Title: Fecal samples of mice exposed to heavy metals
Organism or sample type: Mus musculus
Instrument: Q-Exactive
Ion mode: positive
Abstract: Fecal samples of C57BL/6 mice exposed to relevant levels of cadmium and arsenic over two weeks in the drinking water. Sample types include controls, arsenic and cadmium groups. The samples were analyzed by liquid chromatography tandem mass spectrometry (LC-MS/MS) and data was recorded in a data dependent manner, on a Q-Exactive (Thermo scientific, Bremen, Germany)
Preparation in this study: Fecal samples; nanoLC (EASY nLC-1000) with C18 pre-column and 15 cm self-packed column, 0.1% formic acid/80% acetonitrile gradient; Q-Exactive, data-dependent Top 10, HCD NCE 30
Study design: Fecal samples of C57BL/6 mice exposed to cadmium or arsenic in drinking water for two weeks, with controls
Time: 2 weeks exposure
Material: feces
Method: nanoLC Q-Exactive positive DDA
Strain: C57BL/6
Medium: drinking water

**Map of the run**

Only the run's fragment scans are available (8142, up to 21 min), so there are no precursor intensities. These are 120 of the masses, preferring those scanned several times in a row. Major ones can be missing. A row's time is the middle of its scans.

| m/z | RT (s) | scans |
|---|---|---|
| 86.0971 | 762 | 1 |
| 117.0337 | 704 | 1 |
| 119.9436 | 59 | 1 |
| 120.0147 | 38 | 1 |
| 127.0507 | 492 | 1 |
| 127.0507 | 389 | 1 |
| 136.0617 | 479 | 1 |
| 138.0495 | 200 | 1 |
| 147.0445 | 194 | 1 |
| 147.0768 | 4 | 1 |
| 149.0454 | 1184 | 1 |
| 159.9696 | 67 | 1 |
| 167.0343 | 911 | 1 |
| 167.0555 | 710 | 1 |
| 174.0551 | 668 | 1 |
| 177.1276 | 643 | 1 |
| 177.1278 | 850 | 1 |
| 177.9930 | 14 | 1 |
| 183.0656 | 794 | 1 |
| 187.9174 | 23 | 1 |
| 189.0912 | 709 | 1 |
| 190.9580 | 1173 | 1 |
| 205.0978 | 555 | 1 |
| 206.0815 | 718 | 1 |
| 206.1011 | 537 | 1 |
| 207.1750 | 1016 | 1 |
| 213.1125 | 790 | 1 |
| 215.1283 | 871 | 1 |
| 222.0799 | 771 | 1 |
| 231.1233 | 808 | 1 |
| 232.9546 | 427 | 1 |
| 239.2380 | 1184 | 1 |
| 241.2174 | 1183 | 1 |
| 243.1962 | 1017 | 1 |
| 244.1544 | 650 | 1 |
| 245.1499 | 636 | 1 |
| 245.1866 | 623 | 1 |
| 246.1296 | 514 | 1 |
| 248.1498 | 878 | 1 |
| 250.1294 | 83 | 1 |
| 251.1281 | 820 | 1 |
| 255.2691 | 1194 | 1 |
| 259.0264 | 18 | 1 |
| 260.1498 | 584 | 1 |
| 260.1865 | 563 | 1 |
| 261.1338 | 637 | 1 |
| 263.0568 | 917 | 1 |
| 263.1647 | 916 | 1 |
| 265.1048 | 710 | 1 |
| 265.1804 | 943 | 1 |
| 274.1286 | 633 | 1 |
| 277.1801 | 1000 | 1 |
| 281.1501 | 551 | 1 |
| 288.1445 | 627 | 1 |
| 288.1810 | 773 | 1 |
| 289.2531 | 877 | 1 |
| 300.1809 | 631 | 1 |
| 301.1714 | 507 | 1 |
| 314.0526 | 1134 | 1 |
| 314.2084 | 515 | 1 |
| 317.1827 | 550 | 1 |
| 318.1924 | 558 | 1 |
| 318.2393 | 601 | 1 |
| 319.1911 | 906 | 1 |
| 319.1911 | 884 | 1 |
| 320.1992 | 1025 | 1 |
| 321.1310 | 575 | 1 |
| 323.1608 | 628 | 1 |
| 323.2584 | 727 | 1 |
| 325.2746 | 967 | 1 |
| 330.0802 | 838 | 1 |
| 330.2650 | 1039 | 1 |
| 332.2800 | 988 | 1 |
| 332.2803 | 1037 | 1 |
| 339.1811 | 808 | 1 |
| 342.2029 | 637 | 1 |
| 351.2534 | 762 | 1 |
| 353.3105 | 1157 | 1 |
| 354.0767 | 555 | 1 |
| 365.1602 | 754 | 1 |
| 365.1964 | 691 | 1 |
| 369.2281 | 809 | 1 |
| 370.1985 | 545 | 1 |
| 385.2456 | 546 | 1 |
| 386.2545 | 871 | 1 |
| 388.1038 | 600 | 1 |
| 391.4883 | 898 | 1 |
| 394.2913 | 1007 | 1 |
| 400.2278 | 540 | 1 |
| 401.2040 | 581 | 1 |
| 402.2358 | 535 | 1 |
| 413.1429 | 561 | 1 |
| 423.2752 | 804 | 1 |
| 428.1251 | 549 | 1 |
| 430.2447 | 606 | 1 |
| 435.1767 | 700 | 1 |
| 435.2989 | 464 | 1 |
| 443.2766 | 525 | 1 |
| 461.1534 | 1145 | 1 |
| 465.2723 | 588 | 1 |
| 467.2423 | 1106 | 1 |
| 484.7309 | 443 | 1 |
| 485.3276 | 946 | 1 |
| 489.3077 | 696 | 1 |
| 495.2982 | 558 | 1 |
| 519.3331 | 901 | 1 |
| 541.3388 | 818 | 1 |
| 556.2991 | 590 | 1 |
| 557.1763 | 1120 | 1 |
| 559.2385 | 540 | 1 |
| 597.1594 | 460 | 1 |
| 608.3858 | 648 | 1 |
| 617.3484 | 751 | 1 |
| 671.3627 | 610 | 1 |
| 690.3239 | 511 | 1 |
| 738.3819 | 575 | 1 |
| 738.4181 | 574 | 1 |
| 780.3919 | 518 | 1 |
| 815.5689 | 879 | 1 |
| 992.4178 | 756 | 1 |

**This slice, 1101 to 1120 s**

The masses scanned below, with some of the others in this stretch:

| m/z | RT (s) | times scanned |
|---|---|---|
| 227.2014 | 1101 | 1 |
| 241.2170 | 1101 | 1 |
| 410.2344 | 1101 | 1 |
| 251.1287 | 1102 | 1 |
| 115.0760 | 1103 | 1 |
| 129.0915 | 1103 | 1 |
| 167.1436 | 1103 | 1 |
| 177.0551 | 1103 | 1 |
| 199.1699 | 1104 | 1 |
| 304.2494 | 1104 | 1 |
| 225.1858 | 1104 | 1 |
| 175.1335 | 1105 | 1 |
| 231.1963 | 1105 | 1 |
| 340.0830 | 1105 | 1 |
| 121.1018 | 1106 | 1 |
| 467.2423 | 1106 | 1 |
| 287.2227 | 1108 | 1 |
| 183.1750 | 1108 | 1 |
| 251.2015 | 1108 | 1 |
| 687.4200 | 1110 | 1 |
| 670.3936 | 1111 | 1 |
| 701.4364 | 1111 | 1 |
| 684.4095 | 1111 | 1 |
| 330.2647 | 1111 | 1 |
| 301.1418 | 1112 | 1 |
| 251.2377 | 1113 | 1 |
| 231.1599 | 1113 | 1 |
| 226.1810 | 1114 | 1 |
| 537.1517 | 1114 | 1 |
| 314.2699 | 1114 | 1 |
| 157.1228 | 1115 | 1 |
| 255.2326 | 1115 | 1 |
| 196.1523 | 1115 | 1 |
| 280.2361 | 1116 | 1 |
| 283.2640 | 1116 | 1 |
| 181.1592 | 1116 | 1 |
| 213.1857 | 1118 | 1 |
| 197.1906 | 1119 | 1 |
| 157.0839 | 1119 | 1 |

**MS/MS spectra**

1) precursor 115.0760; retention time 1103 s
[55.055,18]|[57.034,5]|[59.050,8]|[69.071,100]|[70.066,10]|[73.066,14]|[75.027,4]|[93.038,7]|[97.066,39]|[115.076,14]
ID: Ion C6H11O2+, likely [M+H]+ of C6H10O2; structure open.
Assigned peaks: m/z 55.055 C4H7+; m/z 57.034 C3H5O+; m/z 59.050 C3H7O+; m/z 69.071 C5H9+; m/z 73.066 C4H9O+; m/z 97.066 C6H9O+; m/z 115.076 C6H11O2+ (precursor)

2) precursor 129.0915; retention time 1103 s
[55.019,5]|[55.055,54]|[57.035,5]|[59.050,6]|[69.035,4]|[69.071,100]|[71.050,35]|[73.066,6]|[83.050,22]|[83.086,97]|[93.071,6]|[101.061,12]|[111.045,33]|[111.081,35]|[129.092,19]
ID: Ion C7H13O2+, likely [M+H]+ of C7H12O2; structure open.
Assigned peaks: m/z 55.019 C3H3O+; m/z 55.055 C4H7+; m/z 57.035 C3H5O+; m/z 59.050 C3H7O+; m/z 69.035 C4H5O+; m/z 69.071 C5H9+; m/z 71.050 C4H7O+; m/z 73.066 C4H9O+; m/z 83.050 C5H7O+; m/z 83.086 C6H11+; m/z 93.071 C7H9+; m/z 101.061 C5H9O2+; m/z 111.081 C7H11O+; m/z 129.092 C7H13O2+ (precursor)

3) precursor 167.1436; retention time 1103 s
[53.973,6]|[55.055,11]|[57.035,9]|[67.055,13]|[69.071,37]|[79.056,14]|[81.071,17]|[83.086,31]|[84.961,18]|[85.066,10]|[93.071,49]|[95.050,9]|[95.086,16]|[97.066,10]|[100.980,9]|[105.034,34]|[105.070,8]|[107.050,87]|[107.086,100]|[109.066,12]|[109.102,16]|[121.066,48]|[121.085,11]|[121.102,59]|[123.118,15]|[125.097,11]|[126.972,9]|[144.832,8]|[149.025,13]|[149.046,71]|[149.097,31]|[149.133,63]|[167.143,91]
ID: The ion is C11H19O+.
Assigned peaks: m/z 55.055 C4H7+; m/z 67.055 C5H7+; m/z 69.071 C5H9+; m/z 79.056 C6H7+; m/z 81.071 C6H9+; m/z 83.086 C6H11+; m/z 85.066 C5H9O+; m/z 93.071 C7H9+; m/z 95.050 C6H7O+; m/z 95.086 C7H11+; m/z 97.066 C6H9O+; m/z 105.070 C8H9+; m/z 107.086 C8H11+; m/z 109.066 C7H9O+; m/z 109.102 C8H13+; m/z 121.102 C9H13+; m/z 123.118 C9H15+; m/z 125.097 C8H13O+; m/z 149.133 C11H17+; m/z 167.143 C11H19O+ (precursor)

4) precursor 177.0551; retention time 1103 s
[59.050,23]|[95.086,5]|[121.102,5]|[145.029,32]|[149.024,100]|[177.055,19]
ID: Ion C10H9O3+, likely [M+H]+ of C10H8O3; structure open.
Assigned peaks: m/z 145.029 C9H5O2+; m/z 149.024 C8H5O3+; m/z 177.055 C10H9O3+ (precursor)
Chance of each structure for C10H10O4 [M+H-H2O]+: Monoethyl phthalate, CCOC(=O)c1ccccc1C(=O)O, p=0.16; none of these, p=0.84

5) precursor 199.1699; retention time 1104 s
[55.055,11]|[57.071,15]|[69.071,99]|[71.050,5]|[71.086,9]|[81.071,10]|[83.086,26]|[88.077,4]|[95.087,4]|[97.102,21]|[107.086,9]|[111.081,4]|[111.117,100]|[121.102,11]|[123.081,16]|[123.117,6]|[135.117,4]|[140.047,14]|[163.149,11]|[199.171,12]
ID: The ion is C12H23O2+.
Assigned peaks: m/z 55.055 C4H7+; m/z 57.071 C4H9+; m/z 69.071 C5H9+; m/z 71.050 C4H7O+; m/z 71.086 C5H11+; m/z 81.071 C6H9+; m/z 83.086 C6H11+; m/z 95.087 C7H11+; m/z 97.102 C7H13+; m/z 107.086 C8H11+; m/z 111.081 C7H11O+; m/z 111.117 C8H15+; m/z 121.102 C9H13+; m/z 123.117 C9H15+; m/z 135.117 C10H15+; m/z 163.149 C12H19+; m/z 199.171 C12H23O2+ (precursor)

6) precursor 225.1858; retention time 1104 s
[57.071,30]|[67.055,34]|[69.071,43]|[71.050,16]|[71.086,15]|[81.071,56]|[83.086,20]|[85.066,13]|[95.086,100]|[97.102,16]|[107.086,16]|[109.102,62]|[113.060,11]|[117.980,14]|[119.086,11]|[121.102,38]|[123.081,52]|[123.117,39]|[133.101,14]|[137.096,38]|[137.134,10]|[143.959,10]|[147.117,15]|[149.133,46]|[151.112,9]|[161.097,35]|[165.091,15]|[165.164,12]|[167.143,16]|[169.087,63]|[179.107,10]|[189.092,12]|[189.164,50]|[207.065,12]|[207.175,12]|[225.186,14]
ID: The ion is C14H25O2+.
Assigned peaks: m/z 57.071 C4H9+; m/z 67.055 C5H7+; m/z 69.071 C5H9+; m/z 71.050 C4H7O+; m/z 71.086 C5H11+; m/z 81.071 C6H9+; m/z 83.086 C6H11+; m/z 85.066 C5H9O+; m/z 95.086 C7H11+; m/z 97.102 C7H13+; m/z 107.086 C8H11+; m/z 109.102 C8H13+; m/z 113.060 C6H9O2+; m/z 119.086 C9H11+; m/z 121.102 C9H13+; m/z 123.081 C8H11O+; m/z 123.117 C9H15+; m/z 137.096 C9H13O+; m/z 137.134 C10H17+; m/z 147.117 C11H15+; m/z 149.133 C11H17+; m/z 151.112 C10H15O+; m/z 165.164 C12H21+; m/z 167.143 C11H19O+; m/z 207.175 C14H23O+; m/z 225.186 C14H25O2+ (precursor)

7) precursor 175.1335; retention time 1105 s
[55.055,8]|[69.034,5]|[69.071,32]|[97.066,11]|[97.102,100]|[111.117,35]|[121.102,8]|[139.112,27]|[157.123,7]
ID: Ion C9H19O3+, likely [M+H]+ of C9H18O3; structure open.
Assigned peaks: m/z 55.055 C4H7+; m/z 69.034 C4H5O+; m/z 69.071 C5H9+; m/z 97.066 C6H9O+; m/z 97.102 C7H13+; m/z 111.117 C8H15+; m/z 121.102 C9H13+; m/z 139.112 C9H15O+; m/z 157.123 C9H17O2+
Chance of each structure for C9H18O3 [M+H]+: Nonanoic acid, 3-hydroxy-, (S)-, CCCCCCC(O)CC(=O)O, p=0.06; 3-hydroxy-4-methyloctanoic acid, CCCCC(C)C(O)CC(=O)O, p=0.05; none of these, p=0.89

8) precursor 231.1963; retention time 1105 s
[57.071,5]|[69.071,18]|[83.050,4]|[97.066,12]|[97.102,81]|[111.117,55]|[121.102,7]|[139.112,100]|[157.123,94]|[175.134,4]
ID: Ion C13H27O3+, likely [M+H]+ of C13H26O3; structure open.
Assigned peaks: m/z 57.071 C4H9+; m/z 69.071 C5H9+; m/z 83.050 C5H7O+; m/z 97.066 C6H9O+; m/z 97.102 C7H13+; m/z 111.117 C8H15+; m/z 121.102 C9H13+; m/z 157.123 C9H17O2+; m/z 175.134 C9H19O3+

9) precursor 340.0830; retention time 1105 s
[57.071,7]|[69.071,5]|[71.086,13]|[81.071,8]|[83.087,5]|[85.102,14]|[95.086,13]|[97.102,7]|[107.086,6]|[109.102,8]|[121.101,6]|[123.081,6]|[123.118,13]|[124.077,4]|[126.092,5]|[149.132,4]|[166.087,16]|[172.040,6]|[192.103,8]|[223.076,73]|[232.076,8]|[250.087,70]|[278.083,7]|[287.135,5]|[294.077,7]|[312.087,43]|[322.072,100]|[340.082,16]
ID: Ion C18H14NO6+, likely [M+H]+ of C18H13NO6; structure open.
Assigned peaks: m/z 172.040 C10H6NO2+; m/z 223.076 C15H11O2+; m/z 232.076 C16H10NO+; m/z 250.087 C16H12NO2+; m/z 278.083 C17H12NO3+; m/z 294.077 C17H12NO4+; m/z 312.087 C17H14NO5+; m/z 322.072 C18H12NO5+; m/z 340.082 C18H14NO6+ (precursor)
Chance of each structure for C18H13NO6 [M+H]+: O=C(O)c1ccc2c(c1)C(=O)N(C(Cc1ccccc1)C(=O)O)C2=O, p=0.18; 3,4-bis(4-hydroxyphenyl)-1H-pyrrole-2,5-dicarboxylic acid, O=C(O)c1[nH]c(C(=O)O)c(-c2ccc(O)cc2)c1-c1ccc(O)cc1, p=0.10; none of these, p=0.72

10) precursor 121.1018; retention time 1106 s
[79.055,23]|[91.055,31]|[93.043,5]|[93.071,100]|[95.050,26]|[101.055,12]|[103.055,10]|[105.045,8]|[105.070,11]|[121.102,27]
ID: The ion is C9H13+.
Assigned peaks: m/z 79.055 C6H7+; m/z 91.055 C7H7+; m/z 93.071 C7H9+; m/z 105.070 C8H9+; m/z 121.102 C9H13+ (precursor)
Chance of each structure for C9H14O [M+H-H2O]+: 2-methylocta-3,5,7-trien-2-ol, C=CC=CC=CC(C)(C)O, p=0.06; nona-3,5,7-trien-2-ol, CC=CC=CC=CC(C)O, p=0.06; 2,6-dimethylhept-5-en-3-yn-2-ol, CC(C)=CC#CC(C)(C)O, p=0.04; none of these, p=0.84

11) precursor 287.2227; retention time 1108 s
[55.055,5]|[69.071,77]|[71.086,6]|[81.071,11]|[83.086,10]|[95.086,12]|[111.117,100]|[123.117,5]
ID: Likely 2,2,4-Trimethyl-1,3-pentadienol diisobutyrate, CC(C)C(=O)OCC(C)(C)C(OC(=O)C(C)C)C(C)C or a close isomer (C16H30O4, [M+H]+). Class: Carboxylic acids and derivatives.
Assigned peaks: m/z 55.055 C4H7+; m/z 69.071 C5H9+; m/z 71.086 C5H11+; m/z 81.071 C6H9+; m/z 83.086 C6H11+; m/z 95.086 C7H11+; m/z 111.117 C8H15+; m/z 123.117 C9H15+
Chance of each structure for C16H30O4 [M+H]+: 2,2,4-Trimethyl-1,3-pentadienol diisobutyrate, CC(C)C(=O)OCC(C)(C)C(OC(=O)C(C)C)C(C)C, p=0.45; none of these, p=0.55

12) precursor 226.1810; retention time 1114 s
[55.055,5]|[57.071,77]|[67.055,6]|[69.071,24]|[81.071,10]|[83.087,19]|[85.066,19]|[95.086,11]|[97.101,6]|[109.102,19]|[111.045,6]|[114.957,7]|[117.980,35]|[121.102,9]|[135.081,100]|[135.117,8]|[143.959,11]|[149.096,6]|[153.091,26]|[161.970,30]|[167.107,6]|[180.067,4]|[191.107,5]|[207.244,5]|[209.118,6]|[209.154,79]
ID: Ion C13H24NO2+, likely [M+NH4]+ of C13H20O2; structure open.
Assigned peaks: m/z 55.055 C4H7+; m/z 57.071 C4H9+; m/z 67.055 C5H7+; m/z 69.071 C5H9+; m/z 81.071 C6H9+; m/z 83.087 C6H11+; m/z 85.066 C5H9O+; m/z 95.086 C7H11+; m/z 97.101 C7H13+; m/z 109.102 C8H13+; m/z 111.045 C6H7O2+; m/z 121.102 C9H13+; m/z 135.117 C10H15+; m/z 149.096 C10H13O+; m/z 153.091 C9H13O2+; m/z 167.107 C10H15O2+; m/z 209.154 C13H21O2+

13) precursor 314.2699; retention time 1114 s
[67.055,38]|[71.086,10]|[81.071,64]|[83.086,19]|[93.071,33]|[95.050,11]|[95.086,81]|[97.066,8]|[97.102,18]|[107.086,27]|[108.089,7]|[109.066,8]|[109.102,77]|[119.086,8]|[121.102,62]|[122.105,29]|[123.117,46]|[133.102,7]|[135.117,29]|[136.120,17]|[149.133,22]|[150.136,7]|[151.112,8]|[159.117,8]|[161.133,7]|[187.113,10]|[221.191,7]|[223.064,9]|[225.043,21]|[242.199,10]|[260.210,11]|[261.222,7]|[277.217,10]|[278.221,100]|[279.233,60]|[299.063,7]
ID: The ion is C18H36NO3+.
Assigned peaks: m/z 67.055 C5H7+; m/z 71.086 C5H11+; m/z 81.071 C6H9+; m/z 83.086 C6H11+; m/z 93.071 C7H9+; m/z 95.050 C6H7O+; m/z 95.086 C7H11+; m/z 97.066 C6H9O+; m/z 97.102 C7H13+; m/z 107.086 C8H11+; m/z 109.066 C7H9O+; m/z 109.102 C8H13+; m/z 119.086 C9H11+; m/z 121.102 C9H13+; m/z 123.117 C9H15+; m/z 133.102 C10H13+; m/z 135.117 C10H15+; m/z 149.133 C11H17+; m/z 151.112 C10H15O+; m/z 159.117 C12H15+; m/z 161.133 C12H17+; m/z 221.191 C15H25O+; m/z 261.222 C18H29O+; m/z 279.233 C18H31O2+

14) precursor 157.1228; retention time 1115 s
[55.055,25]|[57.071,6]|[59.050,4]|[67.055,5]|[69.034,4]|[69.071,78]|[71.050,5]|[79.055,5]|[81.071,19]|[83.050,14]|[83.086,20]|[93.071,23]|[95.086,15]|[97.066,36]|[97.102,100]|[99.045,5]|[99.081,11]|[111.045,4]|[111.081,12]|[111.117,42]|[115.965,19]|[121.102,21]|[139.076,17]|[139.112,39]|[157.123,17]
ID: The ion is C9H17O2+.
Assigned peaks: m/z 55.055 C4H7+; m/z 57.071 C4H9+; m/z 59.050 C3H7O+; m/z 67.055 C5H7+; m/z 69.034 C4H5O+; m/z 69.071 C5H9+; m/z 71.050 C4H7O+; m/z 79.055 C6H7+; m/z 81.071 C6H9+; m/z 83.050 C5H7O+; m/z 83.086 C6H11+; m/z 93.071 C7H9+; m/z 95.086 C7H11+; m/z 97.066 C6H9O+; m/z 97.102 C7H13+; m/z 99.045 C5H7O2+; m/z 99.081 C6H11O+; m/z 111.081 C7H11O+; m/z 111.117 C8H15+; m/z 121.102 C9H13+; m/z 139.112 C9H15O+; m/z 157.123 C9H17O2+ (precursor)

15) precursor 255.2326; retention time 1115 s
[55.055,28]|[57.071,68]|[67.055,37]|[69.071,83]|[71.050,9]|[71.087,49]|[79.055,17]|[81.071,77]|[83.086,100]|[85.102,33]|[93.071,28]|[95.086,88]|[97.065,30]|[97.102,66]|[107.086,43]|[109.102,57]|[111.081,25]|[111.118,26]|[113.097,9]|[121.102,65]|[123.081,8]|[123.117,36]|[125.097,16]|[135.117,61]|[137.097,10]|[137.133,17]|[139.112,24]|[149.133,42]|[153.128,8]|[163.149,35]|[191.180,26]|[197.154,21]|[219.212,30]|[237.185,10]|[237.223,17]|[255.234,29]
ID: The ion is C16H31O2+.
Assigned peaks: m/z 55.055 C4H7+; m/z 57.071 C4H9+; m/z 67.055 C5H7+; m/z 69.071 C5H9+; m/z 71.050 C4H7O+; m/z 71.087 C5H11+; m/z 79.055 C6H7+; m/z 81.071 C6H9+; m/z 83.086 C6H11+; m/z 85.102 C6H13+; m/z 93.071 C7H9+; m/z 95.086 C7H11+; m/z 97.065 C6H9O+; m/z 97.102 C7H13+; m/z 107.086 C8H11+; m/z 109.102 C8H13+; m/z 111.081 C7H11O+; m/z 111.118 C8H15+; m/z 113.097 C7H13O+; m/z 121.102 C9H13+; m/z 123.081 C8H11O+; m/z 123.117 C9H15+; m/z 125.097 C8H13O+; m/z 135.117 C10H15+; m/z 137.097 C9H13O+; m/z 137.133 C10H17+; m/z 139.112 C9H15O+; m/z 153.128 C10H17O+; m/z 191.180 C14H23+; m/z 197.154 C12H21O2+; m/z 219.212 C16H27+; m/z 237.223 C16H29O+; m/z 255.234 C16H31O2+ (precursor)

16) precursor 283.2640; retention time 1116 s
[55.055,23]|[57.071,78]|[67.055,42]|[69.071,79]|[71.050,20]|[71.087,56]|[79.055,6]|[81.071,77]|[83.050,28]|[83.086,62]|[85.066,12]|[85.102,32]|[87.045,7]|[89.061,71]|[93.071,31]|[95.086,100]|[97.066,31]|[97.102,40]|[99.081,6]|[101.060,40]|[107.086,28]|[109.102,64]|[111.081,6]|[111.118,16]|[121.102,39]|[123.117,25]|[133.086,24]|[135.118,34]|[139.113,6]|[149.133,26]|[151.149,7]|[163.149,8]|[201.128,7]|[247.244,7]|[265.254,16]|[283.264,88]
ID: Ion C18H35O2+, likely [M+H]+ of C18H34O2; structure open.
Assigned peaks: m/z 55.055 C4H7+; m/z 57.071 C4H9+; m/z 67.055 C5H7+; m/z 69.071 C5H9+; m/z 71.050 C4H7O+; m/z 71.087 C5H11+; m/z 79.055 C6H7+; m/z 81.071 C6H9+; m/z 83.050 C5H7O+; m/z 83.086 C6H11+; m/z 85.066 C5H9O+; m/z 85.102 C6H13+; m/z 87.045 C4H7O2+; m/z 93.071 C7H9+; m/z 95.086 C7H11+; m/z 97.066 C6H9O+; m/z 97.102 C7H13+; m/z 99.081 C6H11O+; m/z 101.060 C5H9O2+; m/z 107.086 C8H11+; m/z 109.102 C8H13+; m/z 111.081 C7H11O+; m/z 111.118 C8H15+; m/z 121.102 C9H13+; m/z 123.117 C9H15+; m/z 135.118 C10H15+; m/z 139.113 C9H15O+; m/z 149.133 C11H17+; m/z 151.149 C11H19+; m/z 247.244 C18H31+; m/z 265.254 C18H33O+; m/z 283.264 C18H35O2+ (precursor)

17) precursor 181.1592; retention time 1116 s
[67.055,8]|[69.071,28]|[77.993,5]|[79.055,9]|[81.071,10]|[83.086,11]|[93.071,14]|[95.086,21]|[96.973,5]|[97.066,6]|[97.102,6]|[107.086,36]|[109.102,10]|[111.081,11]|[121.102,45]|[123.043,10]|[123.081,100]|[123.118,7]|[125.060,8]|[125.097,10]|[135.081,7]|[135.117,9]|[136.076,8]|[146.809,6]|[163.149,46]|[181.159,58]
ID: The ion is C12H21O+.
Assigned peaks: m/z 67.055 C5H7+; m/z 69.071 C5H9+; m/z 79.055 C6H7+; m/z 81.071 C6H9+; m/z 83.086 C6H11+; m/z 93.071 C7H9+; m/z 95.086 C7H11+; m/z 97.066 C6H9O+; m/z 97.102 C7H13+; m/z 107.086 C8H11+; m/z 109.102 C8H13+; m/z 111.081 C7H11O+; m/z 121.102 C9H13+; m/z 123.081 C8H11O+; m/z 123.118 C9H15+; m/z 125.097 C8H13O+; m/z 135.117 C10H15+; m/z 163.149 C12H19+; m/z 181.159 C12H21O+ (precursor)

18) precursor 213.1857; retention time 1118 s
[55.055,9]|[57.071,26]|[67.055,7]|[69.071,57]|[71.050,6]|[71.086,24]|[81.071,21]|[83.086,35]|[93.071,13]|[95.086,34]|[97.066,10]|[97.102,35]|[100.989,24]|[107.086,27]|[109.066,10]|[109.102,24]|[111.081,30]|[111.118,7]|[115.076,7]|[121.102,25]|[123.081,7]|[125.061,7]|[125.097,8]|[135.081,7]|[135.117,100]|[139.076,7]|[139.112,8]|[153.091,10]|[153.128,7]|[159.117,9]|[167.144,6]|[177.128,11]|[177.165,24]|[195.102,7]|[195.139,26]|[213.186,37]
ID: The ion is C13H25O2+.
Assigned peaks: m/z 55.055 C4H7+; m/z 57.071 C4H9+; m/z 67.055 C5H7+; m/z 69.071 C5H9+; m/z 71.050 C4H7O+; m/z 71.086 C5H11+; m/z 81.071 C6H9+; m/z 83.086 C6H11+; m/z 93.071 C7H9+; m/z 95.086 C7H11+; m/z 97.066 C6H9O+; m/z 97.102 C7H13+; m/z 107.086 C8H11+; m/z 109.066 C7H9O+; m/z 109.102 C8H13+; m/z 111.081 C7H11O+; m/z 111.118 C8H15+; m/z 115.076 C6H11O2+; m/z 125.097 C8H13O+; m/z 135.117 C10H15+; m/z 139.112 C9H15O+; m/z 153.128 C10H17O+; m/z 167.144 C11H19O+; m/z 177.165 C13H21+; m/z 213.186 C13H25O2+ (precursor)
Chance of each structure: 13-Hydroxytridecanoic acid, O=C(O)CCCCCCCCCCCCO as [M+H-H2O]+, p=0.04; delta-Tridecalactone, CCCCCCCCC1CCCC(=O)O1 as [M+H]+, p=0.04; 8-hydroxytridecanoic acid, CCCCCC(O)CCCCCCC(=O)O as [M+H-H2O]+, p=0.03; none of these, p=0.89

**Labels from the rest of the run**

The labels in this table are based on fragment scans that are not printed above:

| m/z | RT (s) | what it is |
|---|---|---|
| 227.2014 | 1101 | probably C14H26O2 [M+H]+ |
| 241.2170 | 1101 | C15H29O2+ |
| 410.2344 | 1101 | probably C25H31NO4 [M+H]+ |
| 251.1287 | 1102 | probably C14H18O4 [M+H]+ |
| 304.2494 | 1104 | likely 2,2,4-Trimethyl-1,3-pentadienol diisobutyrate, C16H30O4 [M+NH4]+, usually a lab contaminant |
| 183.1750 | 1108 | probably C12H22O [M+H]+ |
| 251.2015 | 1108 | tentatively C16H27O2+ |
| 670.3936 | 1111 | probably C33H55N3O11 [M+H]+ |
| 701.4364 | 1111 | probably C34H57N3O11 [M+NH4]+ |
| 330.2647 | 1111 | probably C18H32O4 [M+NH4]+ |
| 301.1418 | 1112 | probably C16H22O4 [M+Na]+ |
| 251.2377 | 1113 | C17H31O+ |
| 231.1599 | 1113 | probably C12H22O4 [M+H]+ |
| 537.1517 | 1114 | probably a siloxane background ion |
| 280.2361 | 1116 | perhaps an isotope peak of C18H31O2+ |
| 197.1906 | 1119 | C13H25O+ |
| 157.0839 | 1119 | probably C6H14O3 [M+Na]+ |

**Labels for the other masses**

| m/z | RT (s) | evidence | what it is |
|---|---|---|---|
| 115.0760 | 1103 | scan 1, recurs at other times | probably C6H10O2 [M+H]+ (perhaps background, or a peak's tail) |
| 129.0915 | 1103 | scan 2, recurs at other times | probably C7H12O2 [M+H]+ (perhaps background, or a peak's tail) |
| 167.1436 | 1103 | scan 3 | C11H19O+ |
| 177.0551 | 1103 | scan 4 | probably C10H8O3 [M+H]+ |
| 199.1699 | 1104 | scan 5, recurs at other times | C12H23O2+ (perhaps background, or a peak's tail) |
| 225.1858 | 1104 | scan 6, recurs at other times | C14H25O2+ (perhaps background, or a peak's tail) |
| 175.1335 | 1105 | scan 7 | probably C9H18O3 [M+H]+ |
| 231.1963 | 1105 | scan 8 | probably C13H26O3 [M+H]+ |
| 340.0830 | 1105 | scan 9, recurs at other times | probably C18H13NO6 [M+H]+ (perhaps background, or a peak's tail) |
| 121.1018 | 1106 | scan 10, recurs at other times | C9H13+ (perhaps background, or a peak's tail) |
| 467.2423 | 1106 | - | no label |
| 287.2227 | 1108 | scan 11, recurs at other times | likely 2,2,4-Trimethyl-1,3-pentadienol diisobutyrate or an isomer, C16H30O4 [M+H]+, usually a lab contaminant (perhaps background, or a peak's tail) |
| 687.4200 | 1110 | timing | probably [M+NH4]+ of the molecule that gives 670.3936 (C33H55N3O11) |
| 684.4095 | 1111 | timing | probably [M+H]+ of the molecule that gives 701.4364 (C34H57N3O11) |
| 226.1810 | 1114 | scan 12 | probably C13H20O2 [M+NH4]+ |
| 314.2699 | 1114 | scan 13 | C18H36NO3+ |
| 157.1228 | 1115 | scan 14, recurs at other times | C9H17O2+ (perhaps background, or a peak's tail) |
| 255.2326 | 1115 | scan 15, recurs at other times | C16H31O2+ (perhaps background, or a peak's tail) |
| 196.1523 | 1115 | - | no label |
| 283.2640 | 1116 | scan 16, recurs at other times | probably C18H34O2 [M+H]+ (perhaps background, or a peak's tail) |
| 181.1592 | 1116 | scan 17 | C12H21O+ |
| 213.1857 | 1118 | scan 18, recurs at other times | C13H25O2+ (perhaps background, or a peak's tail) |

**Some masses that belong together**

- At 1111 s, 2 masses probably come from one molecule, C33H55N3O11: 670.3936 [M+H]+ and 687.4200 [M+NH4]+.
- At 1111 s, 2 masses probably come from one molecule, C34H57N3O11: 701.4364 [M+NH4]+ and 684.4095 [M+H]+.